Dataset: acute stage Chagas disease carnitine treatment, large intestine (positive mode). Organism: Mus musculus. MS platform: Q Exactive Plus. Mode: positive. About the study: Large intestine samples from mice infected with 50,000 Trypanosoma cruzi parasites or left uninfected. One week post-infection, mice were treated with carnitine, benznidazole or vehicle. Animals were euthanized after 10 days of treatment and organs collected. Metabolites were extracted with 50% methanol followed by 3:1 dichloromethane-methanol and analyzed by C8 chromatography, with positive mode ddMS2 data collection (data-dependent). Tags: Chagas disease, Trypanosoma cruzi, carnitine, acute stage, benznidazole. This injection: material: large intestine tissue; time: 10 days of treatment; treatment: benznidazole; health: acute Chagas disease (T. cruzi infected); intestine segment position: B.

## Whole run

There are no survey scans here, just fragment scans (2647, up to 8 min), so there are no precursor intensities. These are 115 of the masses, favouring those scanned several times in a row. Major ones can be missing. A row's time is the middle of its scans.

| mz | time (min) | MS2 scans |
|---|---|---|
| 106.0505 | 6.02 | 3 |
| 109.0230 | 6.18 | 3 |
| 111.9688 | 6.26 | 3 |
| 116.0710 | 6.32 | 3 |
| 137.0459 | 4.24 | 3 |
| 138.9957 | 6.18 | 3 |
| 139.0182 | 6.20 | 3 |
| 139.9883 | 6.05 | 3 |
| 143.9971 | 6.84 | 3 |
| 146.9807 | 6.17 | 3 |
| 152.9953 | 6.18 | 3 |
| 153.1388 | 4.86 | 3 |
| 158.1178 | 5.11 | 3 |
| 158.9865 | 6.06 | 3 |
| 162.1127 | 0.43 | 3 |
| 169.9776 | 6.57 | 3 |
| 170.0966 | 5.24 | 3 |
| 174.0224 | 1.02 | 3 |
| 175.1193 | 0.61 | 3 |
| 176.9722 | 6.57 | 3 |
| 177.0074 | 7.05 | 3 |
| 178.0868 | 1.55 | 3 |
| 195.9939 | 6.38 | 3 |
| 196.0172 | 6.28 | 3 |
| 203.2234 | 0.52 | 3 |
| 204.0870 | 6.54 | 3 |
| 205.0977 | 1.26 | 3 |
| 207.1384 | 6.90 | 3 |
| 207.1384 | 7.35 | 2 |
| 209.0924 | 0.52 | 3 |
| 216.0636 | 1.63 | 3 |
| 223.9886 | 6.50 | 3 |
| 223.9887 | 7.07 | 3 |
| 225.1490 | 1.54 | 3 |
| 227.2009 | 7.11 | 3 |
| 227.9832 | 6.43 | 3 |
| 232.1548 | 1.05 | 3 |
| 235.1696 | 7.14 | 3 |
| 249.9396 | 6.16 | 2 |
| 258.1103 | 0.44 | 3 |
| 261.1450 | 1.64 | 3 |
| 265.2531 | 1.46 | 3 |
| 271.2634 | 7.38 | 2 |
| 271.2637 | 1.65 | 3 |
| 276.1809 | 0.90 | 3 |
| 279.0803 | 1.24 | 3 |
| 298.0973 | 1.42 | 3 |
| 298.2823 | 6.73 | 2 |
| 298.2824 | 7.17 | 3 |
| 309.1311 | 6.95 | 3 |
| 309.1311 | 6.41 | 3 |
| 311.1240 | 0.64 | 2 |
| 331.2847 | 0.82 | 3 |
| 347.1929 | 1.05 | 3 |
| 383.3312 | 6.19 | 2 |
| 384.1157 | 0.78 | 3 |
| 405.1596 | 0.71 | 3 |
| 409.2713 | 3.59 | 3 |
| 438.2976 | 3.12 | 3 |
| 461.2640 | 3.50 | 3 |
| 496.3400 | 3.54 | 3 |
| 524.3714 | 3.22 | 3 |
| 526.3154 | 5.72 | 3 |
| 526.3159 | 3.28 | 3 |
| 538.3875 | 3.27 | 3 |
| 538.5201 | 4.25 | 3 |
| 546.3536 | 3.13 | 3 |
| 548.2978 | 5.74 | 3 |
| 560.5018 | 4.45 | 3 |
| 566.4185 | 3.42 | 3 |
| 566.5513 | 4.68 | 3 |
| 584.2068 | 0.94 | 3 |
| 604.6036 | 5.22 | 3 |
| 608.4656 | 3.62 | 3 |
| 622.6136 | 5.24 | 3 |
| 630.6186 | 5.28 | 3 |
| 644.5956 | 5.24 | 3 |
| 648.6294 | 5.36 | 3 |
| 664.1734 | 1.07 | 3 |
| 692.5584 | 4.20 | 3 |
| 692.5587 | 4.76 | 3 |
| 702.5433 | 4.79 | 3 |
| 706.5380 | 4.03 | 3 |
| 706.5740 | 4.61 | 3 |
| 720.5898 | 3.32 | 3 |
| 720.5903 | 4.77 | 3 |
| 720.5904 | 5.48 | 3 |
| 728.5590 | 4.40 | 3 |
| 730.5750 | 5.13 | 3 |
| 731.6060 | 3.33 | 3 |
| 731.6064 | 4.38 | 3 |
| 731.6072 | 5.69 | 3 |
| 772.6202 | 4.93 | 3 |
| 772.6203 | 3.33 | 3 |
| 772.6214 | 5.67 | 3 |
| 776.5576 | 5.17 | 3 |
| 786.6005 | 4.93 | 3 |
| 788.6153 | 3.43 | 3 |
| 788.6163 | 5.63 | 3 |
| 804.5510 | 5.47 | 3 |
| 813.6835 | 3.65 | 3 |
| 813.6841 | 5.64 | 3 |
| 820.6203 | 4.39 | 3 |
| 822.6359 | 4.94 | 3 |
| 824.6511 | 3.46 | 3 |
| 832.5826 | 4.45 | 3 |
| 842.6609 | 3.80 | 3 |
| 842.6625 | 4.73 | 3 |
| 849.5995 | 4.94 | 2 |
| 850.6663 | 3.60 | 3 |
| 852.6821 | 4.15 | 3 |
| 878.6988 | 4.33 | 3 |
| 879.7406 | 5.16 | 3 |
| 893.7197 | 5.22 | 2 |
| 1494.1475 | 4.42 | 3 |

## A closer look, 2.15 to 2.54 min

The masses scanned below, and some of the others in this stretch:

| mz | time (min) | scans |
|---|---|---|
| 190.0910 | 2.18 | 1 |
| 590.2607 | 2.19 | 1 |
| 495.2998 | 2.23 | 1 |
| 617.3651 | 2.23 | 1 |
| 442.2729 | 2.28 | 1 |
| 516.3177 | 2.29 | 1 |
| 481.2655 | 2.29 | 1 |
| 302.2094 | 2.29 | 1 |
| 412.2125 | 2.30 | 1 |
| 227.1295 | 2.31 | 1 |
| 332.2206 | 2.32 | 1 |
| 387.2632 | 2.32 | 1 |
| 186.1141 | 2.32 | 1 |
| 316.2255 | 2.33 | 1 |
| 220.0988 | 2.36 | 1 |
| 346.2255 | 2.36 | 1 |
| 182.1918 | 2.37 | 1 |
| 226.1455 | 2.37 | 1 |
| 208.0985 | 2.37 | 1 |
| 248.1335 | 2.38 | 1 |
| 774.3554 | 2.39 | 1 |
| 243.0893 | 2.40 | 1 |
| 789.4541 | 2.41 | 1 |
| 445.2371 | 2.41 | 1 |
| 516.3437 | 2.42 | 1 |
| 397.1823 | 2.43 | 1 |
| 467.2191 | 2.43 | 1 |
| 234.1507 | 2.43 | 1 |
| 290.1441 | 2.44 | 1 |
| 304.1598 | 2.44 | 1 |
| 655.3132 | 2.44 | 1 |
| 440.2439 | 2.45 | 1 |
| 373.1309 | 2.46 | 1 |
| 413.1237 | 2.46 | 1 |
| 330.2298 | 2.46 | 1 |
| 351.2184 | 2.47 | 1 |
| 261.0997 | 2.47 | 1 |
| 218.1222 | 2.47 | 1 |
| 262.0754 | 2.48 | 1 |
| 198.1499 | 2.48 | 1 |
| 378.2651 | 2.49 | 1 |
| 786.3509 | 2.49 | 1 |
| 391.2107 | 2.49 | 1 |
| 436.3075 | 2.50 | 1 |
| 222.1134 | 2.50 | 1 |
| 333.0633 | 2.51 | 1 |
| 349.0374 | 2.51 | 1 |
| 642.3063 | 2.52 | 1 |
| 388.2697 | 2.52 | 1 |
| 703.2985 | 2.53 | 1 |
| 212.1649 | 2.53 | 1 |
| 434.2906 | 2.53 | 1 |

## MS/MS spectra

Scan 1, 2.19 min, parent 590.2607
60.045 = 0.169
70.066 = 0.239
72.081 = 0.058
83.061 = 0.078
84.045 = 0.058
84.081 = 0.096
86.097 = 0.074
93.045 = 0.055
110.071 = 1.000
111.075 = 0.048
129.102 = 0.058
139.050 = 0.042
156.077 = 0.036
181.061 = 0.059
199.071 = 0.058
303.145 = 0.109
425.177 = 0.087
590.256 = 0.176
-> Fragment formulas: 110.071 C5H8N3+, 70.066 C4H8N+, 60.045 C2H6NO+. Ion C26H36N7O9+, likely [M+H]+ of C26H35N7O9; structure open. Estimated probability 0.94. Class: Polypeptides.
Ranked candidates for C26H35N7O9 [M+H]+:
CC(NC(=O)C(NC(=O)C(N)CC(=O)O)C(C)O)C(=O)NC(Cc1cnc[nH]1)C(=O)NC(Cc1ccccc1)C(=O)O (in silico), p=4%
CC(NC(=O)C(CCC(=O)O)NC(=O)C(N)CO)C(=O)NC(Cc1cnc[nH]1)C(=O)NC(Cc1ccccc1)C(=O)O (in silico), p=3%
CC(NC(=O)C(CO)NC(=O)C(N)CCC(=O)O)C(=O)NC(Cc1cnc[nH]1)C(=O)NC(Cc1ccccc1)C(=O)O (in silico), p=3%
other, p=90%

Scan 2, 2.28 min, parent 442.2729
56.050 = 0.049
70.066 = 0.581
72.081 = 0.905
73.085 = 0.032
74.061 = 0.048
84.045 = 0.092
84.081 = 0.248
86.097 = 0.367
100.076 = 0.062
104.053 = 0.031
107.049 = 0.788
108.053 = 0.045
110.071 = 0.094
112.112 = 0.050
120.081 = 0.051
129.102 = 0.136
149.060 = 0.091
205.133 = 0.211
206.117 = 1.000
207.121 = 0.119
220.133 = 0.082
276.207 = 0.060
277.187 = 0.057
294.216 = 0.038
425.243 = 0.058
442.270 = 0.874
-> Assigned product ions: 206.117 C12H16NO2+, 72.081 C4H10N+. Ion C25H36N3O4+, likely [M+H]+ of C25H35N3O4; structure open. Estimated probability 0.95.
Ranked candidates for C25H35N3O4 [M+H]+:
NCCCCN(CCCNC(=O)CCc1ccc(O)cc1)C(=O)CCc1ccc(O)cc1 (in silico), p=17%
O=C(CCc1ccc(O)cc1)NCCCCNCCCNC(=O)CCc1ccc(O)cc1 (in silico), p=3%
other, p=80%

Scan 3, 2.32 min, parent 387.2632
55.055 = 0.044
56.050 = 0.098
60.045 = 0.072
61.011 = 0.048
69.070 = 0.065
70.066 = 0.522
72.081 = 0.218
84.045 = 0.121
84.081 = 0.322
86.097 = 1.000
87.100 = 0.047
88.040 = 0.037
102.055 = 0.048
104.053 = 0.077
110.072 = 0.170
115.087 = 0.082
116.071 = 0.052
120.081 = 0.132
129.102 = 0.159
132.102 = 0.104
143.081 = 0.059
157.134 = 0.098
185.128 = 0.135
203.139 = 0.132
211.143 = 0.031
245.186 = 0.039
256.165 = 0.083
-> Peaks explained: 86.097 C5H12N+, 84.081 C5H10N+, 70.066 C4H8N+. Ion C18H35N4O5+, likely [M+H]+ of C18H34N4O5; structure open. Estimated probability 0.90.
Ranked candidates for C18H34N4O5 [M+H]+:
CCC(C)C(N)C(=O)NC(C)C(=O)NC(C)C(=O)NC(C(=O)O)C(C)CC, p=9%
CCC(C)C(NC(=O)C(NC(=O)C(C)NC(=O)C(C)N)C(C)CC)C(=O)O, p=6%
CCC(C)C(NC(=O)C(C)NC(=O)C(C)NC(=O)C(N)CC(C)C)C(=O)O (in silico), p=3%
other, p=82%

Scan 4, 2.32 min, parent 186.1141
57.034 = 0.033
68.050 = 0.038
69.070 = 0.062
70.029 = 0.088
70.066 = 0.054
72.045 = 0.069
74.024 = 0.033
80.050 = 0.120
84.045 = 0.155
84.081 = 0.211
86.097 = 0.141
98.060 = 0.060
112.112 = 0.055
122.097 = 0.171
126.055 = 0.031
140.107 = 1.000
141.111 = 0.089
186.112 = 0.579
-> Ion formula C9H16NO3+; adduct and structure open. Estimated probability 1.00.

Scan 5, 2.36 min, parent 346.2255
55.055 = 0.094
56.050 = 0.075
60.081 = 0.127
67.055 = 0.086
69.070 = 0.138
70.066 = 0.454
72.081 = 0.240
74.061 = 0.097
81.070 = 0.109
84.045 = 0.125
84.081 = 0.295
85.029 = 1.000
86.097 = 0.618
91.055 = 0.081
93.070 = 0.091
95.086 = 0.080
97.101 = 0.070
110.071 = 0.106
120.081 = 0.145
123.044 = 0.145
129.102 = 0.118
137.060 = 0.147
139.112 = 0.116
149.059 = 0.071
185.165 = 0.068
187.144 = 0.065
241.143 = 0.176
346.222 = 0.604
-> Fragments with one fitting formula: 86.097 C5H12N+, 85.029 C4H5O2+, 84.081 C5H10N+, 72.081 C4H10N+, 70.066 C4H8N+. Often a marker: 86.097 (leucine or isoleucine immonium), 85.029 (the acylcarnitine marker), 84.081 (lysine or pipecolate immonium); isomers are possible.

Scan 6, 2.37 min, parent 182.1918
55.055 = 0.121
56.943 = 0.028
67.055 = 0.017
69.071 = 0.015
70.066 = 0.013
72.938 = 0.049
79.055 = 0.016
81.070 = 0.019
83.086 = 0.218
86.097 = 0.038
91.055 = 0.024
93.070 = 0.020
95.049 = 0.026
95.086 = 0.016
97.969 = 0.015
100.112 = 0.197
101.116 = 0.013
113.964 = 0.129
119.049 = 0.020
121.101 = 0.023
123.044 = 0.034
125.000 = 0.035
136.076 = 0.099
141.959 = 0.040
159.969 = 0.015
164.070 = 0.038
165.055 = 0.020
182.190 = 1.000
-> Ion formula C12H24N+; adduct and structure open. Estimated probability 1.00.

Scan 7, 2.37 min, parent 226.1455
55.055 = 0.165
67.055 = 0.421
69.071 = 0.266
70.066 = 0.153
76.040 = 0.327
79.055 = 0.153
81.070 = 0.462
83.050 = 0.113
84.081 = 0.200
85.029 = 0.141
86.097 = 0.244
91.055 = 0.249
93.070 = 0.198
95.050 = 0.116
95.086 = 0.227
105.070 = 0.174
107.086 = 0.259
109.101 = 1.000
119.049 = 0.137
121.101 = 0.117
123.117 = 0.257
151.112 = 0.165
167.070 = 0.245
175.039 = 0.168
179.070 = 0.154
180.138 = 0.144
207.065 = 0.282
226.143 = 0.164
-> Tentative composition C12H20NO3+. A better scan would help confirm this. Estimated probability 0.80.

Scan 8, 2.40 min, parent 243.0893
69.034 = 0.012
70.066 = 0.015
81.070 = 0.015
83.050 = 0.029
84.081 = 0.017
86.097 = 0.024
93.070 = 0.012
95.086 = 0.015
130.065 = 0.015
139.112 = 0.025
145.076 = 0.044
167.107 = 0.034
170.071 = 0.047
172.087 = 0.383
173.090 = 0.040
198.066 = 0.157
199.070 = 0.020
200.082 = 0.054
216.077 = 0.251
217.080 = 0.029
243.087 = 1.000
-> [M+H]+ of lumichrome (C12H10N4O2); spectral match. Cc1cc2nc3[nH]c(=O)[nH]c(=O)c3nc2cc1C

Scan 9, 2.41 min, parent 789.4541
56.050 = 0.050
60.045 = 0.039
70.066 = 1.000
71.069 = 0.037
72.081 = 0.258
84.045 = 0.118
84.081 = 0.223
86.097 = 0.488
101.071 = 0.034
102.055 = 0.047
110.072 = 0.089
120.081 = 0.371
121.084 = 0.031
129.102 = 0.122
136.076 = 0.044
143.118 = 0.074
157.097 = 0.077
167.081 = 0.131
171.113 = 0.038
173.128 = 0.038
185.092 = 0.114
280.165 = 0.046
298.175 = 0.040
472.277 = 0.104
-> Peaks explained: 167.081 C8H11N2O2+, 120.081 C8H10N+, 86.097 C5H12N+, 84.081 C5H10N+, 72.081 C4H10N+, 70.066 C4H8N+. Ion C38H61N8O10+, likely [M+H]+ of C38H60N8O10; structure open. Estimated probability 0.94.

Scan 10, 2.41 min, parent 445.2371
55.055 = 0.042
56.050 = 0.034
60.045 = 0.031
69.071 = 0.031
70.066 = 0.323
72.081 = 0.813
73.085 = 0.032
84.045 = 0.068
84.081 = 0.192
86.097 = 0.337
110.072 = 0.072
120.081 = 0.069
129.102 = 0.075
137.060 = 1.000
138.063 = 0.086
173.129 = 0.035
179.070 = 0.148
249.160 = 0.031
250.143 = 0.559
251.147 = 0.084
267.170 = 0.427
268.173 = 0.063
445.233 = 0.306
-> [M+H]+ of C24H32N2O6; best candidate, uncertain: JBIR-94, COc1cc(CCC(=O)NCCCCNC(=O)CCc2ccc(O)c(OC)c2)ccc1O. Estimated probability 0.61.
Ranked candidates for C24H32N2O6 [M+H]+:
JBIR-94, COc1cc(CCC(=O)NCCCCNC(=O)CCc2ccc(O)c(OC)c2)ccc1O, p=61%
COc1ccc(CCC(=O)NCCCCNC(=O)CCc2ccc(OC)c(O)c2)cc1O (in silico), p=3%
other, p=36%

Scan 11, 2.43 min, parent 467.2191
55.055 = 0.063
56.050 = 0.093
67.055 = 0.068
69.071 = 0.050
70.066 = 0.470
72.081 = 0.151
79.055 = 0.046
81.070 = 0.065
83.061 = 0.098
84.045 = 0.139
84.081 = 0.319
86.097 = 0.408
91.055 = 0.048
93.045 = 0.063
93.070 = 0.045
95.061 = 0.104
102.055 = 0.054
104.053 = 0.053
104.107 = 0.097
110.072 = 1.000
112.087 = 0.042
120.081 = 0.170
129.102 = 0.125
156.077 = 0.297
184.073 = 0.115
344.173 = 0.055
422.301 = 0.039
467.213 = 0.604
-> Elutes with scan 10, and together they fit one molecule, C24H32N2O6, as [M+H]+ there and [M+Na]+ here. From this scan alone: Fragments with one fitting formula: 156.077 C6H10N3O2+, 120.081 C8H10N+, 86.097 C5H12N+, 84.081 C5H10N+, 70.066 C4H8N+. Often a marker: 120.081 (phenylalanine immonium), 84.081 (lysine or pipecolate immonium), 70.066 (proline immonium); isomers are possible.

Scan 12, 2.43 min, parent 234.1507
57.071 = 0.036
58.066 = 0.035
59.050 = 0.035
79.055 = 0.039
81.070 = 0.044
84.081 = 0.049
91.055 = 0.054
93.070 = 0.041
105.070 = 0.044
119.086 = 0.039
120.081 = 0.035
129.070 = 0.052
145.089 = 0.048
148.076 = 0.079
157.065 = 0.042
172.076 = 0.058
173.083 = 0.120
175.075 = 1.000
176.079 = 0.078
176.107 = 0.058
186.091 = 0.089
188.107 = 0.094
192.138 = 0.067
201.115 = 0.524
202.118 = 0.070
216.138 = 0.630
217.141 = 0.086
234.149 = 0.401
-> Ion formula C14H20NO2+; adduct and structure open. Estimated probability 0.92.

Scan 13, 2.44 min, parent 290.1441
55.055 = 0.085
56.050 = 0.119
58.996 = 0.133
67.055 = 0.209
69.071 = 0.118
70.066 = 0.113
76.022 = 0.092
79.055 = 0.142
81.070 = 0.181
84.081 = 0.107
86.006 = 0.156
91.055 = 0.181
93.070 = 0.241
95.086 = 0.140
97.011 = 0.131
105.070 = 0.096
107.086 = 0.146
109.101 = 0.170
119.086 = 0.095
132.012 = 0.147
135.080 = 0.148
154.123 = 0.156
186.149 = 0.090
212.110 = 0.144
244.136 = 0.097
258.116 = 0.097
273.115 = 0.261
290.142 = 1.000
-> Tentative composition C13H24NO4S+. Estimated probability 0.64.

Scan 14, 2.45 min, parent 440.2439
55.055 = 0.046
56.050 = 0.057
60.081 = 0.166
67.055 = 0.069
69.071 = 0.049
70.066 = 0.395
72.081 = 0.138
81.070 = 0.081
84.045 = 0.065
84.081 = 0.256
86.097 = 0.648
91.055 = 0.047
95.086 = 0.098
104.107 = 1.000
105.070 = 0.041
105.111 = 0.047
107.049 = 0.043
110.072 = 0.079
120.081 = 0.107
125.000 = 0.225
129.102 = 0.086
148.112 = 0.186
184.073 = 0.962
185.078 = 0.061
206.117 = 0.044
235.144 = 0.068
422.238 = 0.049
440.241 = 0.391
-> Assigned ions: 184.073 C5H15NO4P+, 125.000 C2H6O4P+, 104.107 C5H14NO+, 86.097 C5H12N+, 84.081 C5H10N+, 70.066 C4H8N+. Tentatively the lipid PC 11:0 (C19H38NO8P, [M+H]+). Estimated probability 0.90.

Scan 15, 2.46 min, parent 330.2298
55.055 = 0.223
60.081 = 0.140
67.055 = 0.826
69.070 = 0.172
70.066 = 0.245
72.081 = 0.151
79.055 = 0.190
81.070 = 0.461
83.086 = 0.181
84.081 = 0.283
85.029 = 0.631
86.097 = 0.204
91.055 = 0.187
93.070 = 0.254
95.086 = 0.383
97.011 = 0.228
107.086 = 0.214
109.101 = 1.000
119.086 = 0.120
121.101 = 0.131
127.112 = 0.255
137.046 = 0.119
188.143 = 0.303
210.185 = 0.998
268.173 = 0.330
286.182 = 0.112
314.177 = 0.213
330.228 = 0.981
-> Ion formula C17H32NO5+; adduct and structure open. Estimated probability 0.91.

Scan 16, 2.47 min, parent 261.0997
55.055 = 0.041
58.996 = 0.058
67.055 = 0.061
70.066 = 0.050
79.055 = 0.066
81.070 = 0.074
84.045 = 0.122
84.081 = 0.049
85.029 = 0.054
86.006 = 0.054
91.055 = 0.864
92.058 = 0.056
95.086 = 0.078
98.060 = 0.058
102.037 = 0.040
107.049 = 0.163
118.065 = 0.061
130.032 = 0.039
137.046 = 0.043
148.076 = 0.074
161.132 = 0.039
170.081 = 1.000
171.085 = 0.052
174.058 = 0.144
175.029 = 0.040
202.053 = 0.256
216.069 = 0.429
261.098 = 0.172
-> Tentative composition C12H13N4O3+. A better scan would help confirm this.

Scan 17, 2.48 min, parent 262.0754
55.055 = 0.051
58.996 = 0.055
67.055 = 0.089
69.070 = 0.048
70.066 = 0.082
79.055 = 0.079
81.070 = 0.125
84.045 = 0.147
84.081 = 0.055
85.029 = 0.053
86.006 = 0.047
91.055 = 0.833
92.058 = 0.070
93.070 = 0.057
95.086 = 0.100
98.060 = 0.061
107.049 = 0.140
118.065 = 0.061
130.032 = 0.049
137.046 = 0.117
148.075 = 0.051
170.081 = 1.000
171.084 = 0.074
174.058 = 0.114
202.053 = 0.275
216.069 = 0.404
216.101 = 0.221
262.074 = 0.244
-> Ion formula C10H16NO5S+; adduct and structure open. A better scan would help confirm this. Estimated probability 0.92.

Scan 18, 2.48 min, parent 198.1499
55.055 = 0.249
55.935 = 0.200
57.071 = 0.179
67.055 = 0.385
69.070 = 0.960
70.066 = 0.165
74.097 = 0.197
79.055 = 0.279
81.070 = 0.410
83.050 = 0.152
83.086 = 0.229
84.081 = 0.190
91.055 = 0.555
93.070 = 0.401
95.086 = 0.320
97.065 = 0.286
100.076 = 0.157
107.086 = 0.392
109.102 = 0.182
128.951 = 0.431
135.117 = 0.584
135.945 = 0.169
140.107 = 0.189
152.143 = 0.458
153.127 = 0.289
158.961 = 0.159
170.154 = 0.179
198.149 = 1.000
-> Fragment formulas: 135.117 C10H15+, 69.070 C5H9+. Ion formula C11H20NO2+; adduct and structure open. Estimated probability 0.96.

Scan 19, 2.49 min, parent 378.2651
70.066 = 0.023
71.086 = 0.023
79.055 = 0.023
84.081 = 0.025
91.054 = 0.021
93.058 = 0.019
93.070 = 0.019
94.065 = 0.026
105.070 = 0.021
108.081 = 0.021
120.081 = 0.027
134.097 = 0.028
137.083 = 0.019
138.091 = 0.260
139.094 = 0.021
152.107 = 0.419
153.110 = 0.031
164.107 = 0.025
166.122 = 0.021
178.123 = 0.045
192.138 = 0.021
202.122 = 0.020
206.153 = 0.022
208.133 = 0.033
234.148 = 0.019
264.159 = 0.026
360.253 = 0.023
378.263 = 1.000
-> The ion is best explained as C22H36NO4+.

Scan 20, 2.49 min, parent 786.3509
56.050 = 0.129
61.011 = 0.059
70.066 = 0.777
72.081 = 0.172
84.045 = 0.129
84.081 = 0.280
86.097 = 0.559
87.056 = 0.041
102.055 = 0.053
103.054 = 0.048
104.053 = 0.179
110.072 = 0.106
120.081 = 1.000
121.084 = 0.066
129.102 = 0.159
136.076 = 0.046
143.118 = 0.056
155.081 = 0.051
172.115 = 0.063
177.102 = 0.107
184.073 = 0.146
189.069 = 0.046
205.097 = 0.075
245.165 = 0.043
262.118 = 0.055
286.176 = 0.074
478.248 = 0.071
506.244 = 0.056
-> Fragments with one fitting formula: 120.081 C8H10N+, 86.097 C5H12N+, 84.081 C5H10N+, 72.081 C4H10N+, 70.066 C4H8N+. Often a marker: 120.081 (phenylalanine immonium), 84.081 (lysine or pipecolate immonium), 70.066 (proline immonium); isomers are possible.

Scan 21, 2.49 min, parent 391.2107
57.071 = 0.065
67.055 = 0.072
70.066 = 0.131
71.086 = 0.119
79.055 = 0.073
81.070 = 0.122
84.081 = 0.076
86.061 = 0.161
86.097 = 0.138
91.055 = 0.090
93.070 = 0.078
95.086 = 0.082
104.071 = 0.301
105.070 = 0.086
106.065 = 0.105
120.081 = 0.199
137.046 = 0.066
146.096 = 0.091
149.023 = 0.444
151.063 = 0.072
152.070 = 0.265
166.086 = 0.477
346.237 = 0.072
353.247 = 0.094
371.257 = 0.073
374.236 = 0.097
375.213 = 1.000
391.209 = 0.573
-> Fragments with one fitting formula: 120.081 C8H10N+, 104.071 C4H10NO2+, 86.097 C5H12N+, 86.061 C4H8NO+, 70.066 C4H8N+. Often a marker: 120.081 (phenylalanine immonium); isomers are possible.

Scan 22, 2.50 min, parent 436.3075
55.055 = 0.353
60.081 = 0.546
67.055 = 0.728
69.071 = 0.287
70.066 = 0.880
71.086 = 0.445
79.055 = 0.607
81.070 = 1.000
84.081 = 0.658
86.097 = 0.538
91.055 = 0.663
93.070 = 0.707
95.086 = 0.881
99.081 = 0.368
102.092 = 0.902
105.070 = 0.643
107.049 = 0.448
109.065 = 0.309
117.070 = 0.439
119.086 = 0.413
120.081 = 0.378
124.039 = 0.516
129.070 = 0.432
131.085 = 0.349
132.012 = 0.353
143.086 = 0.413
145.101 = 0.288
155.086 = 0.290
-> Formula candidates: C25H42NO5+, score 0.68. Under C25H42NO5+: peaks explained: 105.070 C8H9+, 95.086 C7H11+, 93.070 C7H9+, 91.055 C7H7+, 81.070 C6H9+, 67.055 C5H7+.

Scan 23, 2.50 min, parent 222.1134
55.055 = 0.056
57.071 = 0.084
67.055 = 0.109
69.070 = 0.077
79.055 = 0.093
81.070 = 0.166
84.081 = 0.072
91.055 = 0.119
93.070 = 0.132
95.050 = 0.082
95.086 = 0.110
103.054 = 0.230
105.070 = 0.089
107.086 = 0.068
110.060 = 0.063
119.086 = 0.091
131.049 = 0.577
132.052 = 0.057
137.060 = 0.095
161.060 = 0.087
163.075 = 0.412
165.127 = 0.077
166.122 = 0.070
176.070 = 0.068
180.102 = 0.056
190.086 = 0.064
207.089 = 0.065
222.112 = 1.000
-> Tentative composition C12H16NO3+. Estimated probability 0.70.

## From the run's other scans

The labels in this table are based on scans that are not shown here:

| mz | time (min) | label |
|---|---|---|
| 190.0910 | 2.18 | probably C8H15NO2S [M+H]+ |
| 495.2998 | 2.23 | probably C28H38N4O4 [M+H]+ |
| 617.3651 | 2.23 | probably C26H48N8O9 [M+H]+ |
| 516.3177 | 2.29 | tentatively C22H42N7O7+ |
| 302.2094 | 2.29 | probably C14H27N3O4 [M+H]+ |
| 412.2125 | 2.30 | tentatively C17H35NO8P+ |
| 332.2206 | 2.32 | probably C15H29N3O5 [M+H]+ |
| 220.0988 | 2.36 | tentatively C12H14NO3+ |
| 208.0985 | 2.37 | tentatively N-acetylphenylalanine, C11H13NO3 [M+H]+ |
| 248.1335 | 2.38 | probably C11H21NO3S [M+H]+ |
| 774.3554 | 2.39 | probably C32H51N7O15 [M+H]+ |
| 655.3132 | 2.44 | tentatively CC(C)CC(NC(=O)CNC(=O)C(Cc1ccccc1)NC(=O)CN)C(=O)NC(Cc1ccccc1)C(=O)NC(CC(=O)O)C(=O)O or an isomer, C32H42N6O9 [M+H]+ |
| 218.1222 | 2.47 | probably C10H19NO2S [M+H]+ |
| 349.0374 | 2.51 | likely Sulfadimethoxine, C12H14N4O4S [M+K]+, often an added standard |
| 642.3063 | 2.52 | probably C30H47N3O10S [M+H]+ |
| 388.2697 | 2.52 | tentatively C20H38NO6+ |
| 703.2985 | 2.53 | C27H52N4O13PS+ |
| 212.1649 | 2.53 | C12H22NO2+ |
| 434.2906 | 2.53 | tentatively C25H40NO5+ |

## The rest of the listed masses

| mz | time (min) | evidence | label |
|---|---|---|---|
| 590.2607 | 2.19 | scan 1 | probably C26H35N7O9 [M+H]+ |
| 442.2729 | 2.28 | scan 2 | probably C25H35N3O4 [M+H]+ |
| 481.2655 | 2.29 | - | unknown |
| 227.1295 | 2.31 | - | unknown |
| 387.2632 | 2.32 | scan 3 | probably C18H34N4O5 [M+H]+ |
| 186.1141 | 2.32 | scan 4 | C9H16NO3+ |
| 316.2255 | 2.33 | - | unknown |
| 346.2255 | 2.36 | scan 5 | unknown |
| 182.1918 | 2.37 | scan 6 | C12H24N+ |
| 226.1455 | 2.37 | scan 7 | tentatively C12H20NO3+ |
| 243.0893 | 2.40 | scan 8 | putatively lumichrome, C12H10N4O2 [M+H]+ |
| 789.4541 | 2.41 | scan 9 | probably C38H60N8O10 [M+H]+ |
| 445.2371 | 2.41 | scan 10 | tentatively JBIR-94, C24H32N2O6 [M+H]+ |
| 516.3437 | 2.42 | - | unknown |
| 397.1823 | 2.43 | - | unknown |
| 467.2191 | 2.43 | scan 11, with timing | probably [M+Na]+ of the molecule that gives 445.2371 (tentatively JBIR-94) |
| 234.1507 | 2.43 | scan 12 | C14H20NO2+ |
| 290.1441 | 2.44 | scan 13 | tentatively C13H24NO4S+ |
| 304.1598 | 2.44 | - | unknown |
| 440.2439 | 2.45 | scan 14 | tentatively PC 11:0, C19H38NO8P [M+H]+ |
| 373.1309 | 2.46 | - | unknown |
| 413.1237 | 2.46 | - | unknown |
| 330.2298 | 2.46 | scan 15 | C17H32NO5+ |
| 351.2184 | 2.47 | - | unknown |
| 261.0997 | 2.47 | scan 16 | tentatively C12H13N4O3+ |
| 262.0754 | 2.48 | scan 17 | probably C10H16NO5S+ |
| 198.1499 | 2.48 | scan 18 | C11H20NO2+ |
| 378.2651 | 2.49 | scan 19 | C22H36NO4+ |
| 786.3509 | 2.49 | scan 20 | unknown |
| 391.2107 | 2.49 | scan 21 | unknown |
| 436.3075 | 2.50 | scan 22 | unknown |
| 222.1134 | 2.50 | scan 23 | tentatively C12H16NO3+ |
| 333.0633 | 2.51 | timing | probably [M+Na]+ of the molecule that gives 349.0374 (likely Sulfadimethoxine), often an added standard |

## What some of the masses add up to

- At 2.41 min, 2 masses probably come from one molecule, tentatively JBIR-94 (C24H32N2O6): 445.2371 [M+H]+ and 467.2191 [M+Na]+.
- At 2.51 min, 2 masses probably come from one molecule, likely Sulfadimethoxine (C12H14N4O4S), often an added standard: 349.0374 [M+K]+ and 333.0633 [M+Na]+.